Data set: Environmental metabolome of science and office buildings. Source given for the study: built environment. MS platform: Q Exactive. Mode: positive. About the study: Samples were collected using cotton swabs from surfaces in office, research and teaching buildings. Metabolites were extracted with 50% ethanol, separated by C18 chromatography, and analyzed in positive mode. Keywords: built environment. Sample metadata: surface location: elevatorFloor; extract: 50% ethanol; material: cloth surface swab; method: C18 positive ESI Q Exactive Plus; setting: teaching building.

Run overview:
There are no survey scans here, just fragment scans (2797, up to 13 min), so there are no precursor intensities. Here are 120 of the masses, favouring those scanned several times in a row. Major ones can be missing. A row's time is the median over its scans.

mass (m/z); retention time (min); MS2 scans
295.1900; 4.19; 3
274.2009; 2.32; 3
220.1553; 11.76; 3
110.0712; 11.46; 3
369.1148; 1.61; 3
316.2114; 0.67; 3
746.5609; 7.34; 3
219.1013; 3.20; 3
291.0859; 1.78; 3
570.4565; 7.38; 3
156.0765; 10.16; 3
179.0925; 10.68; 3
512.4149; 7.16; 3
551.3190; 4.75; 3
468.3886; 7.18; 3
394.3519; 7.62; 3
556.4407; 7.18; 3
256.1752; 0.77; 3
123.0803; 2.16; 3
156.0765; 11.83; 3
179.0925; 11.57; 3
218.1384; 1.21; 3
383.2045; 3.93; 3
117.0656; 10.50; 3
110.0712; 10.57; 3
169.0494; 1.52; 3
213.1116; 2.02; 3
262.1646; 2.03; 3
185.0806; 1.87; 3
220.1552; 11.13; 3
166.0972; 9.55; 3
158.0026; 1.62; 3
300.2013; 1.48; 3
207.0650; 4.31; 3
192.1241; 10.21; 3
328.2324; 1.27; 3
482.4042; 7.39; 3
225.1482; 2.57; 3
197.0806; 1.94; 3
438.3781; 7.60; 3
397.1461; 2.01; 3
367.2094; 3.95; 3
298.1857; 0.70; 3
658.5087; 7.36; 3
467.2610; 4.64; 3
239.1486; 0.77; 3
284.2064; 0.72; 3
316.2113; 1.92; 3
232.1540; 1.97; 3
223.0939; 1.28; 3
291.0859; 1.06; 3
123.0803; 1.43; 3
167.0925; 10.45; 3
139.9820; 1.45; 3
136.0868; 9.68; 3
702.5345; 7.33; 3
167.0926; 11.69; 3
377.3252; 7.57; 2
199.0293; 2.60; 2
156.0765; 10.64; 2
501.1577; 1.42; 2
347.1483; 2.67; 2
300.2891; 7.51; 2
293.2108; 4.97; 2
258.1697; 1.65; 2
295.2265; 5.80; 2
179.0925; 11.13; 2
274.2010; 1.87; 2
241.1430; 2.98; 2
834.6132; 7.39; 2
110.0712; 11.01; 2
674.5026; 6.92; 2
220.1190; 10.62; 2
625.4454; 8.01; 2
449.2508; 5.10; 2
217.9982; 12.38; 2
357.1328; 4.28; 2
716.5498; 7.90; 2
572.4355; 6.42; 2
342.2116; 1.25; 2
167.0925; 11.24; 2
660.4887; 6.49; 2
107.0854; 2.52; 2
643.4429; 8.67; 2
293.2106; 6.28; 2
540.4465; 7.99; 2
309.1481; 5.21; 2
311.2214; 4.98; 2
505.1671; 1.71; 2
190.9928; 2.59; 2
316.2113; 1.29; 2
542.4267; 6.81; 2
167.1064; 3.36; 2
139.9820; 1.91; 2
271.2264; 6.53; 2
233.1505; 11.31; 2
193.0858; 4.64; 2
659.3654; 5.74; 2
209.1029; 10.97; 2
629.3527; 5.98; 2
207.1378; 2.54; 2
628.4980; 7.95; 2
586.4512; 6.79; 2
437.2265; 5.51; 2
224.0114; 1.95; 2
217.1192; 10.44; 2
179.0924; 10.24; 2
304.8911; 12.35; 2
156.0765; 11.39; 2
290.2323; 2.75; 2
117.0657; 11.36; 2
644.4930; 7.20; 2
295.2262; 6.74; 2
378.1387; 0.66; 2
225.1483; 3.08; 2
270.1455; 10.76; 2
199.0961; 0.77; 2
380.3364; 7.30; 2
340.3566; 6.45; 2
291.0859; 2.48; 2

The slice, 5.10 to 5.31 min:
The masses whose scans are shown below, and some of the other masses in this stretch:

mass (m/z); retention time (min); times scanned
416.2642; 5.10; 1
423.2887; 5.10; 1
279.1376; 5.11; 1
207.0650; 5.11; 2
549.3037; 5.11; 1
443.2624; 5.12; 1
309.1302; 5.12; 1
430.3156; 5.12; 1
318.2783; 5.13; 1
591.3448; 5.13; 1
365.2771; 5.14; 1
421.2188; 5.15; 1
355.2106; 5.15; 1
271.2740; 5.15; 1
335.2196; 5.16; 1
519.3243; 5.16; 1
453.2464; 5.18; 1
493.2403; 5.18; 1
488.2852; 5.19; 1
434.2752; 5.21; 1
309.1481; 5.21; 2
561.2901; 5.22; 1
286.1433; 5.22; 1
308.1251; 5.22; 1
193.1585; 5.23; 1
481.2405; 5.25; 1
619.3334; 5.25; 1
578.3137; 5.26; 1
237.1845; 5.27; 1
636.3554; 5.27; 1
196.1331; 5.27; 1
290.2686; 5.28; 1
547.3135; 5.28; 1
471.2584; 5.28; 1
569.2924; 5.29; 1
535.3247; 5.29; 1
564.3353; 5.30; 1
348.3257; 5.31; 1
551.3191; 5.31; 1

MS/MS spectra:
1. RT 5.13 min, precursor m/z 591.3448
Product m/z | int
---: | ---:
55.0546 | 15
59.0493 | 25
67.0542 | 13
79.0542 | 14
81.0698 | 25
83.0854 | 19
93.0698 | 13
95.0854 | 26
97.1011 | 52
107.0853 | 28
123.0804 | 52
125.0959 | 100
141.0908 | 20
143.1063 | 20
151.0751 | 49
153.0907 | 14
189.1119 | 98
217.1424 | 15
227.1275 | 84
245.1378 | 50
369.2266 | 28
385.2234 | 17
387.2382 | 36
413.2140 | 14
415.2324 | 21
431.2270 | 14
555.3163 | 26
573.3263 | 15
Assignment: Fragments with one fitting formula: 143.1063 C8H15O2+, 141.0908 C8H13O2+, 125.0959 C8H13O+, 123.0804 C8H11O+, 107.0853 C8H11+, 97.1011 C7H13+, 95.0854 C7H11+, 93.0698 C7H9+, 83.0854 C6H11+, 81.0698 C6H9+, 79.0542 C6H7+, 67.0542 C5H7+, 59.0493 C3H7O+, 55.0546 C4H7+.

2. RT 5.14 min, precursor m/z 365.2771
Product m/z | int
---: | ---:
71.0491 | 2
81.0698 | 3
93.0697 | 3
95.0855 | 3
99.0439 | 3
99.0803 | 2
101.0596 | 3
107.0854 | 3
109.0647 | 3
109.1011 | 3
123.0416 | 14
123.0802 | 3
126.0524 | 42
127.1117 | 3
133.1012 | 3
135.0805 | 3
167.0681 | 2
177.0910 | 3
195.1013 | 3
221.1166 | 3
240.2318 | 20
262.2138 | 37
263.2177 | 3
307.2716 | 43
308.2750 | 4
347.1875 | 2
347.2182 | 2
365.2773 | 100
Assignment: Likely Lauramidopropyl betaine, CCCCCCCCCCCC(=O)NCCC[N+](C)(C)CC(=O)[O-] or a close isomer (C19H38N2O3, [M+Na]+). Estimated probability 0.83.
Peak assignments: 71.0491 C4H7O+ | 81.0698 C6H9+ | 93.0697 C7H9+ | 95.0855 C7H11+ | 99.0439 C5H7O2+ | 99.0803 C6H11O+ | 101.0596 C5H9O2+ | 107.0854 C8H11+ | 109.0647 C7H9O+ | 109.1011 C8H13+ | 123.0416 C5H8NaO2+ | 123.0802 C8H11O+ | 126.0524 C4H9NNaO2+ | 127.1117 C8H15O+ | 133.1012 C10H13+ | 135.0805 C9H11O+ | 167.0681 C7H12NaO3+ | 177.0910 C11H13O2+ | 195.1013 C11H15O3+ | 240.2318 C15H30NO+ | 262.2138 C15H29NNaO+ | 307.2716 C17H36N2NaO+ loss of C2H2O2 | 365.2773 precursor

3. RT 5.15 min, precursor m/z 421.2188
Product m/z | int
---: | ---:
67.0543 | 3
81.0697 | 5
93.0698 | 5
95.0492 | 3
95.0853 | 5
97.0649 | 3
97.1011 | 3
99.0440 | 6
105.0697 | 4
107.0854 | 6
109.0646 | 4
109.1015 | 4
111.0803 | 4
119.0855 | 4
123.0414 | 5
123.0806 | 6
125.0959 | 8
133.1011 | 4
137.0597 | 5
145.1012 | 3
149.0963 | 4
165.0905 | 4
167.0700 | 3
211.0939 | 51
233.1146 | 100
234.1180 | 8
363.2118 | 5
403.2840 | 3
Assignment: Fragments with one fitting formula: 137.0597 C8H9O2+, 125.0959 C8H13O+, 123.0806 C8H11O+, 107.0854 C8H11+, 99.0440 C5H7O2+, 95.0853 C7H11+. Candidate ion formulas, none certain: C21H34NaO7+ 0.28.

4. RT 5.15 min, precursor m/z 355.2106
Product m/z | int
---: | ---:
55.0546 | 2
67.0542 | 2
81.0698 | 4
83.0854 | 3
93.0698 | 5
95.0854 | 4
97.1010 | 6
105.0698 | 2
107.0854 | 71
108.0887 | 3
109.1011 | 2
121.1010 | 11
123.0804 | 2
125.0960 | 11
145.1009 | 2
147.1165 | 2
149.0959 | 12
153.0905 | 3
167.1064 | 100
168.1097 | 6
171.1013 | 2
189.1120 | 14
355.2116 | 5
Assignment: C19H31O6+; most likely C19H30O6 as [M+H]+. No structure assigned. Estimated probability 0.89.
Peak assignments: 93.0698 C7H9+ | 97.1010 C7H13+ | 107.0854 C8H11+ | 121.1010 C9H13+ | 125.0960 C8H13O+ | 149.0959 C10H13O+ | 167.1064 C10H15O2+ | 189.1120 C9H17O4+ | 355.2116 precursor

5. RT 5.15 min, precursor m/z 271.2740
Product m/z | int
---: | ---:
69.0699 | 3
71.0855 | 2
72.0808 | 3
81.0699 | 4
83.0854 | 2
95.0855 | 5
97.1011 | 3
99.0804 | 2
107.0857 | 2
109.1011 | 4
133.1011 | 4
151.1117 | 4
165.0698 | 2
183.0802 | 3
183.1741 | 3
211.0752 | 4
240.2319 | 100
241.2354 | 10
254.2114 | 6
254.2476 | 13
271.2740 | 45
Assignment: C16H35N2O+; most likely C16H34N2O as [M+H]+. No structure assigned. Estimated probability 0.97.
Possible structures for C16H34N2O [M+H]+ (probability): N-[3-(methylamino)propyl]dodecanamide, CCCCCCCCCCCC(=O)NCCCNC, p=0.25 | something else, p=0.75
Peak assignments: 81.0699 C6H9+ | 95.0855 C7H11+ | 109.1011 C8H13+ | 133.1011 C10H13+ | 240.2319 C15H30NO+ loss of CH5N | 254.2476 C16H32NO+ loss of NH3 | 271.2740 precursor

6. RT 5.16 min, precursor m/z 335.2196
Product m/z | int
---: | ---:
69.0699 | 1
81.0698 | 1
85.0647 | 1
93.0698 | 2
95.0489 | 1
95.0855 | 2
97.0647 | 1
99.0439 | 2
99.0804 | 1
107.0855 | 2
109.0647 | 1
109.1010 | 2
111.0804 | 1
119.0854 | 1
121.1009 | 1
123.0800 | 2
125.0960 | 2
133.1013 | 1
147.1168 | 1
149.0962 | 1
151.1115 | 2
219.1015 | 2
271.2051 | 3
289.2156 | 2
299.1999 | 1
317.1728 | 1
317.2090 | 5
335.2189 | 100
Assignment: Best ion formula, uncertain: C18H32NaO4+. This scan alone may not settle the call. Estimated probability 0.74.
Peak assignments: 69.0699 C5H9+ | 81.0698 C6H9+ | 85.0647 C5H9O+ | 93.0698 C7H9+ | 95.0489 C6H7O+ | 95.0855 C7H11+ | 97.0647 C6H9O+ | 99.0439 C5H7O2+ | 99.0804 C6H11O+ | 107.0855 C8H11+ | 109.0647 C7H9O+ | 109.1010 C8H13+ | 111.0804 C7H11O+ | 119.0854 C9H11+ | 121.1009 C9H13+ | 123.0800 C8H11O+ | 125.0960 C8H13O+ | 133.1013 C10H13+ | 147.1168 C11H15+ | 149.0962 C10H13O+ | 151.1115 C10H15O+ | 317.2090 C18H30NaO3+ loss of H2O | 335.2189 precursor

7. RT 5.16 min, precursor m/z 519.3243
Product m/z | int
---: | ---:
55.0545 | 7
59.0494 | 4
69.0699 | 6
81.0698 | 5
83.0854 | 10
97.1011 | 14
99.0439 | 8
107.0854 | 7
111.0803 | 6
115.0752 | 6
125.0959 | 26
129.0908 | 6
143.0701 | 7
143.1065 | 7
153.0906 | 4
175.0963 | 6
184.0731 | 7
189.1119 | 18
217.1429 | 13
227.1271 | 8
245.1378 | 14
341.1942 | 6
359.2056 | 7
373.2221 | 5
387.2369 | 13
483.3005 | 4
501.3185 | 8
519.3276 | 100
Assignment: Fragments with one fitting formula: 143.1065 C8H15O2+, 143.0701 C7H11O3+, 129.0908 C7H13O2+, 125.0959 C8H13O+, 115.0752 C6H11O2+, 111.0803 C7H11O+, 107.0854 C8H11+, 99.0439 C5H7O2+, 97.1011 C7H13+, 83.0854 C6H11+, 81.0698 C6H9+, 69.0699 C5H9+, 59.0494 C3H7O+, 55.0545 C4H7+.

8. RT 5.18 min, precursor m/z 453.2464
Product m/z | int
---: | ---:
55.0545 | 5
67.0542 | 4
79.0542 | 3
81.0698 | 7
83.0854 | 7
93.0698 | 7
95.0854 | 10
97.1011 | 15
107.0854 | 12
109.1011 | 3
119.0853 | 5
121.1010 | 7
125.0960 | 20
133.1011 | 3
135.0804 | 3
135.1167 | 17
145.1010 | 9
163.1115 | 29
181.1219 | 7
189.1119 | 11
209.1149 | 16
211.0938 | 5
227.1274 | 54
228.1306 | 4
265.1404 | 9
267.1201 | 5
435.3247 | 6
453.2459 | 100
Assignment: Best ion formula, uncertain: C24H37O8+. This ion alone may not settle the call. Estimated probability 0.73.
Peak assignments: 55.0545 C4H7+ | 67.0542 C5H7+ | 79.0542 C6H7+ | 81.0698 C6H9+ | 83.0854 C6H11+ | 93.0698 C7H9+ | 95.0854 C7H11+ | 97.1011 C7H13+ | 107.0854 C8H11+ | 109.1011 C8H13+ | 119.0853 C9H11+ | 121.1010 C9H13+ | 125.0960 C8H13O+ | 133.1011 C10H13+ | 135.0804 C9H11O+ | 135.1167 C10H15+ | 145.1010 C11H13+ | 163.1115 C11H15O+ | 181.1219 C11H17O2+ | 189.1119 C9H17O4+ | 227.1274 C12H19O4+ | 453.2459 precursor

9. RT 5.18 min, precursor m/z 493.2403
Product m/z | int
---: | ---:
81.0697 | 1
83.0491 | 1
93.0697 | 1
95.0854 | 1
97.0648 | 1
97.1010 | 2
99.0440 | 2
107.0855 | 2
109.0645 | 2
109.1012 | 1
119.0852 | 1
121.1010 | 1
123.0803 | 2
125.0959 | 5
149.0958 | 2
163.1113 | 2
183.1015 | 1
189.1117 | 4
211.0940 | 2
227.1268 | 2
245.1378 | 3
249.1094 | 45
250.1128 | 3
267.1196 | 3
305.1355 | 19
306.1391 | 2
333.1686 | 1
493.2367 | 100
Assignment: Fragments with one fitting formula: 163.1113 C11H15O+, 125.0959 C8H13O+, 107.0855 C8H11+, 99.0440 C5H7O2+. Candidate ion formulas, none certain: C24H38NaO9+ 0.32.

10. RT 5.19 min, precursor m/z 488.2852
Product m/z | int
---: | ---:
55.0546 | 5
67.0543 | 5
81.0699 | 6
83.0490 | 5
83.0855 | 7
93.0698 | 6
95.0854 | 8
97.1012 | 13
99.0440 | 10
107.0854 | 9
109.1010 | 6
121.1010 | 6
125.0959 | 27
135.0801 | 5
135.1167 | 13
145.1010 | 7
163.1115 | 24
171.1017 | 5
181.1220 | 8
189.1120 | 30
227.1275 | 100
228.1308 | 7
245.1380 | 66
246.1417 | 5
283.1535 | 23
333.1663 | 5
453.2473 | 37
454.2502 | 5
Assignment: Neutral losses: H2O + NH3 to 453.2473. Candidate ion formulas, none certain: C24H42NO9+ 0.79. The first would be C24H38O9 as [M+NH4]+. If C24H42NO9+: fragment formulas: 453.2473 C24H37O8+, 283.1535 C15H23O5+, 245.1380 C12H21O5+, 227.1275 C12H19O4+, 189.1120 C9H17O4+, 181.1220 C11H17O2+, 171.1017 C9H15O3+, 163.1115 C11H15O+, 145.1010 C11H13+, 135.1167 C10H15+, 135.0801 C9H11O+, 125.0959 C8H13O+, 121.1010 C9H13+, 109.1010 C8H13+, 107.0854 C8H11+, 99.0440 C5H7O2+, 97.1012 C7H13+, 95.0854 C7H11+, 93.0698 C7H9+, 83.0855 C6H11+, 83.0490 C5H7O+, 81.0699 C6H9+, 67.0543 C5H7+, 55.0546 C4H7+.

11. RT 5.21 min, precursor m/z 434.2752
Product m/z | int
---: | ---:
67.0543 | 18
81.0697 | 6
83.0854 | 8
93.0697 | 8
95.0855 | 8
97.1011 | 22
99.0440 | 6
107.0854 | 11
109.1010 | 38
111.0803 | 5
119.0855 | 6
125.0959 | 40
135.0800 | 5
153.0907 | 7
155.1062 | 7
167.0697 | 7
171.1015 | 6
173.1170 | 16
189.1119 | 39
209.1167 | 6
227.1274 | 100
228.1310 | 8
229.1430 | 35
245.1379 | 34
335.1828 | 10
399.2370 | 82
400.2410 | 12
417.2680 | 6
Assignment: C21H40NO8+; most likely C21H36O8 as [M+NH4]+. No structure assigned. Estimated probability 0.97.
Peak assignments: 67.0543 C5H7+ | 81.0697 C6H9+ | 83.0854 C6H11+ | 93.0697 C7H9+ | 95.0855 C7H11+ | 97.1011 C7H13+ | 99.0440 C5H7O2+ | 107.0854 C8H11+ | 109.1010 C8H13+ | 111.0803 C7H11O+ | 119.0855 C9H11+ | 125.0959 C8H13O+ | 135.0800 C9H11O+ | 153.0907 C9H13O2+ | 155.1062 C9H15O2+ | 167.0697 C9H11O3+ | 171.1015 C9H15O3+ | 173.1170 C9H17O3+ | 189.1119 C9H17O4+ | 209.1167 C12H17O3+ | 227.1274 C12H19O4+ | 229.1430 C12H21O4+ | 245.1379 C12H21O5+ | 399.2370 C21H35O7+ loss of H2O + NH3

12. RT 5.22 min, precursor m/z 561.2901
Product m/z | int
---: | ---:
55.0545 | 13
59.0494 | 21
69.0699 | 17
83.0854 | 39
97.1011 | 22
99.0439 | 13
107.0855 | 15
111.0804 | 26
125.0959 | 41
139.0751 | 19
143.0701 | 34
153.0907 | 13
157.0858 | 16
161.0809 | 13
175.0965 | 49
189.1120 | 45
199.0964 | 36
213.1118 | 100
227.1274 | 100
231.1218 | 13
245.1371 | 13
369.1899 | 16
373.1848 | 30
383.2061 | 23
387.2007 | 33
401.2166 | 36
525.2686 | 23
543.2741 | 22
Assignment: Best ion formula, uncertain: C27H45O12+.
Peak assignments: 55.0545 C4H7+ | 59.0494 C3H7O+ | 69.0699 C5H9+ | 83.0854 C6H11+ | 97.1011 C7H13+ | 99.0439 C5H7O2+ | 107.0855 C8H11+ | 111.0804 C7H11O+ | 125.0959 C8H13O+ | 139.0751 C8H11O2+ | 143.0701 C7H11O3+ | 153.0907 C9H13O2+ | 157.0858 C8H13O3+ | 161.0809 C7H13O4+ | 175.0965 C8H15O4+ | 189.1120 C9H17O4+ | 199.0964 C10H15O4+ | 213.1118 C11H17O4+ | 227.1274 C12H19O4+ | 231.1218 C11H19O5+ | 245.1371 C12H21O5+ | 369.1899 C19H29O7+ | 373.1848 C18H29O8+ | 383.2061 C20H31O7+ | 387.2007 C19H31O8+ | 401.2166 C20H33O8+ | 525.2686 C27H41O10+ loss of 2 H2O

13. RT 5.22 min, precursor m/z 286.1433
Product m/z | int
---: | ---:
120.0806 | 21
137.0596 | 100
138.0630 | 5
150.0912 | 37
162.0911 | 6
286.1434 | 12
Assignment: C17H20NO3+; most likely C17H19NO3 as [M+H]+. No structure assigned. Estimated probability 1.00.
Peak assignments: 120.0806 C8H10N+ | 137.0596 C8H9O2+ | 150.0912 C9H12NO+ | 162.0911 C10H12NO+ | 286.1434 precursor

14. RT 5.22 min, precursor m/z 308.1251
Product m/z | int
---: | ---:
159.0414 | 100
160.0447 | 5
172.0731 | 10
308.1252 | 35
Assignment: Appears at about the same time as scan 13, and together they fit one molecule, C17H19NO3, as [M+H]+ there and [M+Na]+ here. That would make the ion C17H19NNaO3+.
Peak assignments: 159.0414 C8H8NaO2+ | 172.0731 C9H11NNaO+ | 308.1252 precursor

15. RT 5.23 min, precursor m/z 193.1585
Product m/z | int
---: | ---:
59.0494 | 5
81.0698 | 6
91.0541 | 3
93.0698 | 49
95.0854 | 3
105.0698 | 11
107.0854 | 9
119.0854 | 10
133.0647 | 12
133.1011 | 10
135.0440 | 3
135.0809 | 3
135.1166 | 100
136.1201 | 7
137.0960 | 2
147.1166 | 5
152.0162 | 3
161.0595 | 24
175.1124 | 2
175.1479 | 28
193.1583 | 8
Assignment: C13H21O+; most likely C13H20O as [M+H]+. No structure assigned. Estimated probability 0.78.
Possible structures for C13H20O [M+H]+ (probability): Ionone, CC(=O)C=CC1C(C)=CCCC1(C)C, p=0.05 | 1-(3-methyl-6-prop-1-en-2-ylcyclohex-2-en-1-yl)propan-2-one, C=C(C)C1CCC(C)=CC1CC(C)=O, p=0.05 | pseudoionone, CC(=O)C=CC=C(C)CCC=C(C)C, p=0.04 | something else, p=0.86
Peak assignments: 59.0494 C3H7O+ | 81.0698 C6H9+ | 93.0698 C7H9+ | 105.0698 C8H9+ loss of C5H12O | 107.0854 C8H11+ loss of C5H10O | 119.0854 C9H11+ loss of C4H10O | 133.1011 C10H13+ loss of C3H8O | 135.1166 C10H15+ loss of C3H6O | 147.1166 C11H15+ loss of C2H6O | 175.1479 C13H19+ loss of H2O | 193.1583 precursor

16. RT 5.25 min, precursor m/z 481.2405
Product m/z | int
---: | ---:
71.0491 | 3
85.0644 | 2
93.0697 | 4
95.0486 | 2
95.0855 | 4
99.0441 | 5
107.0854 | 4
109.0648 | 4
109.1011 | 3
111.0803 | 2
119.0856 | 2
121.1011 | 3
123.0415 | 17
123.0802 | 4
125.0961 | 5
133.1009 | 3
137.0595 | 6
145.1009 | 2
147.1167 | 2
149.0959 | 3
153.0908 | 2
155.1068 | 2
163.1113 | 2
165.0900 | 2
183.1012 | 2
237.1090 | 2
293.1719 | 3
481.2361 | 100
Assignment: Fragments with one fitting formula: 163.1113 C11H15O+, 155.1068 C9H15O2+, 149.0959 C10H13O+, 147.1167 C11H15+, 145.1009 C11H13+, 133.1009 C10H13+, 125.0961 C8H13O+, 123.0802 C8H11O+, 121.1011 C9H13+, 119.0856 C9H11+, 111.0803 C7H11O+, 109.1011 C8H13+, 109.0648 C7H9O+, 107.0854 C8H11+, 99.0441 C5H7O2+, 95.0855 C7H11+, 95.0486 C6H7O+, 93.0697 C7H9+, 85.0644 C5H9O+, 71.0491 C4H7O+. Candidate ion formulas, none certain: C23H38NaO9+ 0.09.

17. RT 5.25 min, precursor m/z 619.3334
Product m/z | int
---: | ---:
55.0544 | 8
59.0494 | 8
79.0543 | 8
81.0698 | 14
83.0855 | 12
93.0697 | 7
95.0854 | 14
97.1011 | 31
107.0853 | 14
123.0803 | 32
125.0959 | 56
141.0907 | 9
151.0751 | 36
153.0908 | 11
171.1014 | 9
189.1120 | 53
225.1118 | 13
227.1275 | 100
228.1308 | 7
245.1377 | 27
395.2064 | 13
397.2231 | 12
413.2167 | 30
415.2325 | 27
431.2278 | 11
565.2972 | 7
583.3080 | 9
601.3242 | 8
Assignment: Best ion formula, uncertain: C30H51O13+.
Peak assignments: 55.0544 C4H7+ | 59.0494 C3H7O+ | 79.0543 C6H7+ | 81.0698 C6H9+ | 83.0855 C6H11+ | 93.0697 C7H9+ | 95.0854 C7H11+ | 97.1011 C7H13+ | 107.0853 C8H11+ | 123.0803 C8H11O+ | 125.0959 C8H13O+ | 141.0907 C8H13O2+ | 151.0751 C9H11O2+ | 153.0908 C9H13O2+ | 171.1014 C9H15O3+ | 189.1120 C9H17O4+ | 225.1118 C12H17O4+ | 227.1275 C12H19O4+ | 245.1377 C12H21O5+ | 395.2064 C21H31O7+ | 413.2167 C21H33O8+ | 415.2325 C21H35O8+ | 431.2278 C21H35O9+

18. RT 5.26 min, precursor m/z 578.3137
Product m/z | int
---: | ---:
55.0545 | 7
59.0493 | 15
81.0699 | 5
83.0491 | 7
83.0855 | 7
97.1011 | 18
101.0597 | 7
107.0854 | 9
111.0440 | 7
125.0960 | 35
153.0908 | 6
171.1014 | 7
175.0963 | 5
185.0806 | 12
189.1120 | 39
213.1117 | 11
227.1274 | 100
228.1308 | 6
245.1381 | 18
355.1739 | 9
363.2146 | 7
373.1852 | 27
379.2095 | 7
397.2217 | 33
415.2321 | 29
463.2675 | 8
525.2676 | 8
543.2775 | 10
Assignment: Best ion formula, uncertain: C27H48NO12+.
Peak assignments: 55.0545 C4H7+ | 59.0493 C3H7O+ | 81.0699 C6H9+ | 83.0491 C5H7O+ | 83.0855 C6H11+ | 97.1011 C7H13+ | 101.0597 C5H9O2+ | 107.0854 C8H11+ | 111.0440 C6H7O2+ | 125.0960 C8H13O+ | 153.0908 C9H13O2+ | 171.1014 C9H15O3+ | 175.0963 C8H15O4+ | 185.0806 C9H13O4+ | 189.1120 C9H17O4+ | 213.1117 C11H17O4+ | 227.1274 C12H19O4+ | 245.1381 C12H21O5+ | 355.1739 C18H27O7+ | 373.1852 C18H29O8+ | 397.2217 C21H33O7+ | 415.2321 C21H35O8+ | 463.2675 C26H39O7+ | 525.2676 C27H41O10+ loss of 2 H2O + NH3 | 543.2775 C27H43O11+ loss of H2O + NH3

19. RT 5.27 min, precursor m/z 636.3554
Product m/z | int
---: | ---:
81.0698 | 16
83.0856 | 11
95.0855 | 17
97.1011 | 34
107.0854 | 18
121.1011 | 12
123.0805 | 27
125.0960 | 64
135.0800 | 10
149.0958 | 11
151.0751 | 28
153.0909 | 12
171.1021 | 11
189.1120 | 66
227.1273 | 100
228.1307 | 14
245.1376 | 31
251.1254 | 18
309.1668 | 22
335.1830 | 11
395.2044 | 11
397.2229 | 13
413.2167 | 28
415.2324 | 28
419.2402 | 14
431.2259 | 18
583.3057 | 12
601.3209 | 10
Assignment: Best ion formula, uncertain: C30H54NO13+.
Peak assignments: 81.0698 C6H9+ | 83.0856 C6H11+ | 95.0855 C7H11+ | 97.1011 C7H13+ | 107.0854 C8H11+ | 121.1011 C9H13+ | 123.0805 C8H11O+ | 125.0960 C8H13O+ | 135.0800 C9H11O+ | 149.0958 C10H13O+ | 151.0751 C9H11O2+ | 153.0909 C9H13O2+ | 171.1021 C9H15O3+ | 189.1120 C9H17O4+ | 227.1273 C12H19O4+ | 245.1376 C12H21O5+ | 413.2167 C21H33O8+ | 415.2324 C21H35O8+ | 431.2259 C21H35O9+ | 601.3209 C30H49O12+ loss of H2O + NH3

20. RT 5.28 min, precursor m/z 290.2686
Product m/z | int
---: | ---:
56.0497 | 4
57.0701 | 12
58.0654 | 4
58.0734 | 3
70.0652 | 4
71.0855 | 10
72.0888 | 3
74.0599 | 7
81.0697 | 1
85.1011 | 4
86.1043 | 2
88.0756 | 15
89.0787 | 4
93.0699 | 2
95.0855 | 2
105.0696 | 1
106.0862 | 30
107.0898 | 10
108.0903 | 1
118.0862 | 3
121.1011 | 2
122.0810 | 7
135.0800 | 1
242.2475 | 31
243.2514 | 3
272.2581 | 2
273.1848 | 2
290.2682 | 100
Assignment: Ion formula C16H36NO3+; adduct and structure open. Estimated probability 0.96.
Peak assignments: 56.0497 C3H6N+ | 57.0701 C4H9+ | 58.0654 C3H8N+ | 70.0652 C4H8N+ | 71.0855 C5H11+ | 74.0599 C3H8NO+ | 81.0697 C6H9+ | 85.1011 C6H13+ | 88.0756 C4H10NO+ | 93.0699 C7H9+ | 95.0855 C7H11+ | 105.0696 C8H9+ | 106.0862 C4H12NO2+ | 118.0862 C5H12NO2+ | 121.1011 C9H13+ | 122.0810 C4H12NO3+ | 242.2475 C15H32NO+ loss of CH4O2 | 272.2581 C16H34NO2+ loss of H2O | 290.2682 precursor

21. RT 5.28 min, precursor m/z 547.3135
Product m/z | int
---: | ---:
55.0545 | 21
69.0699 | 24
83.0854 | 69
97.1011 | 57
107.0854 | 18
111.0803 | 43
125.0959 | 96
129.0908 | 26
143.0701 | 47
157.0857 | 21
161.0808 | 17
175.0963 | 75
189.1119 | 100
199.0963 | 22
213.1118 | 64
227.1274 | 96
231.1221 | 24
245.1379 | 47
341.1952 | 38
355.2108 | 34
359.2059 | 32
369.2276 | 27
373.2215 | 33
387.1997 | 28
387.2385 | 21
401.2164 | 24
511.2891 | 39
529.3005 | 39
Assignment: Fragments with one fitting formula: 161.0808 C7H13O4+, 157.0857 C8H13O3+, 143.0701 C7H11O3+, 129.0908 C7H13O2+, 125.0959 C8H13O+, 111.0803 C7H11O+, 107.0854 C8H11+, 97.1011 C7H13+, 83.0854 C6H11+, 69.0699 C5H9+, 55.0545 C4H7+. Candidate ion formulas, none certain: C26H48N2O8P+ 0.18.

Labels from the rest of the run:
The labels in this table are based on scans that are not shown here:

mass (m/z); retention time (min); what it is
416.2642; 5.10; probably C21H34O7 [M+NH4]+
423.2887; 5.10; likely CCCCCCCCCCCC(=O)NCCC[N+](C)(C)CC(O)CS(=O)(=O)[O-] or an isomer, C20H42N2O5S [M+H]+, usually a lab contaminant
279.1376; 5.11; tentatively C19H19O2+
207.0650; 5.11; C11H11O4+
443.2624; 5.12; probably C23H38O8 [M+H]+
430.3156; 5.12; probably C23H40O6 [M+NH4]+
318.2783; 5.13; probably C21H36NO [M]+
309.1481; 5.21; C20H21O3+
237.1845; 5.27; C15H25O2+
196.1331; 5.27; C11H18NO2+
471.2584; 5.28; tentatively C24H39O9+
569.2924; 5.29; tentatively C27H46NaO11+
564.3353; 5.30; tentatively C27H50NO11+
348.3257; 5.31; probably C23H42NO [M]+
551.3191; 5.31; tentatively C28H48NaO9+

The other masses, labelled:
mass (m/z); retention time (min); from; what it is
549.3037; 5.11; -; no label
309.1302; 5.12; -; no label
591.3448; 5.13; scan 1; no label
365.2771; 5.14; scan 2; likely Lauramidopropyl betaine or an isomer, C19H38N2O3 [M+Na]+, usually a lab contaminant
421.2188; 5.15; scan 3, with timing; probably [M+Na]+ of the molecule that gives 416.2642 (C21H34O7)
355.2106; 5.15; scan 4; probably C19H30O6 [M+H]+
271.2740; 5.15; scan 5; probably C16H34N2O [M+H]+
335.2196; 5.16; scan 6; tentatively C18H32NaO4+
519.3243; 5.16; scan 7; no label
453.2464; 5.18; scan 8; tentatively C24H37O8+
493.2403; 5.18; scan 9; no label
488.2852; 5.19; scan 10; no label
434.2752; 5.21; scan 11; probably C21H36O8 [M+NH4]+
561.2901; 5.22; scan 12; tentatively C27H45O12+
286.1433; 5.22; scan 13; probably C17H19NO3 [M+H]+
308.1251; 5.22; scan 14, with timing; probably [M+Na]+ of the molecule that gives 286.1433 (C17H19NO3)
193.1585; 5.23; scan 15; probably C13H20O [M+H]+
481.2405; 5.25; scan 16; no label
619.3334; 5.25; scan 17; tentatively C30H51O13+
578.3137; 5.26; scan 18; tentatively C27H48NO12+
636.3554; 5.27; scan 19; tentatively C30H54NO13+
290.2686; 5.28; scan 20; C16H36NO3+
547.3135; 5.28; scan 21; no label
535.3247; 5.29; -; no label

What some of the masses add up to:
- At 5.10 min, 2 masses probably come from one molecule, C21H34O7: 416.2642 [M+NH4]+ and 421.2188 [M+Na]+.
- At 5.22 min, 2 masses probably come from one molecule, C17H19NO3: 286.1433 [M+H]+ and 308.1251 [M+Na]+.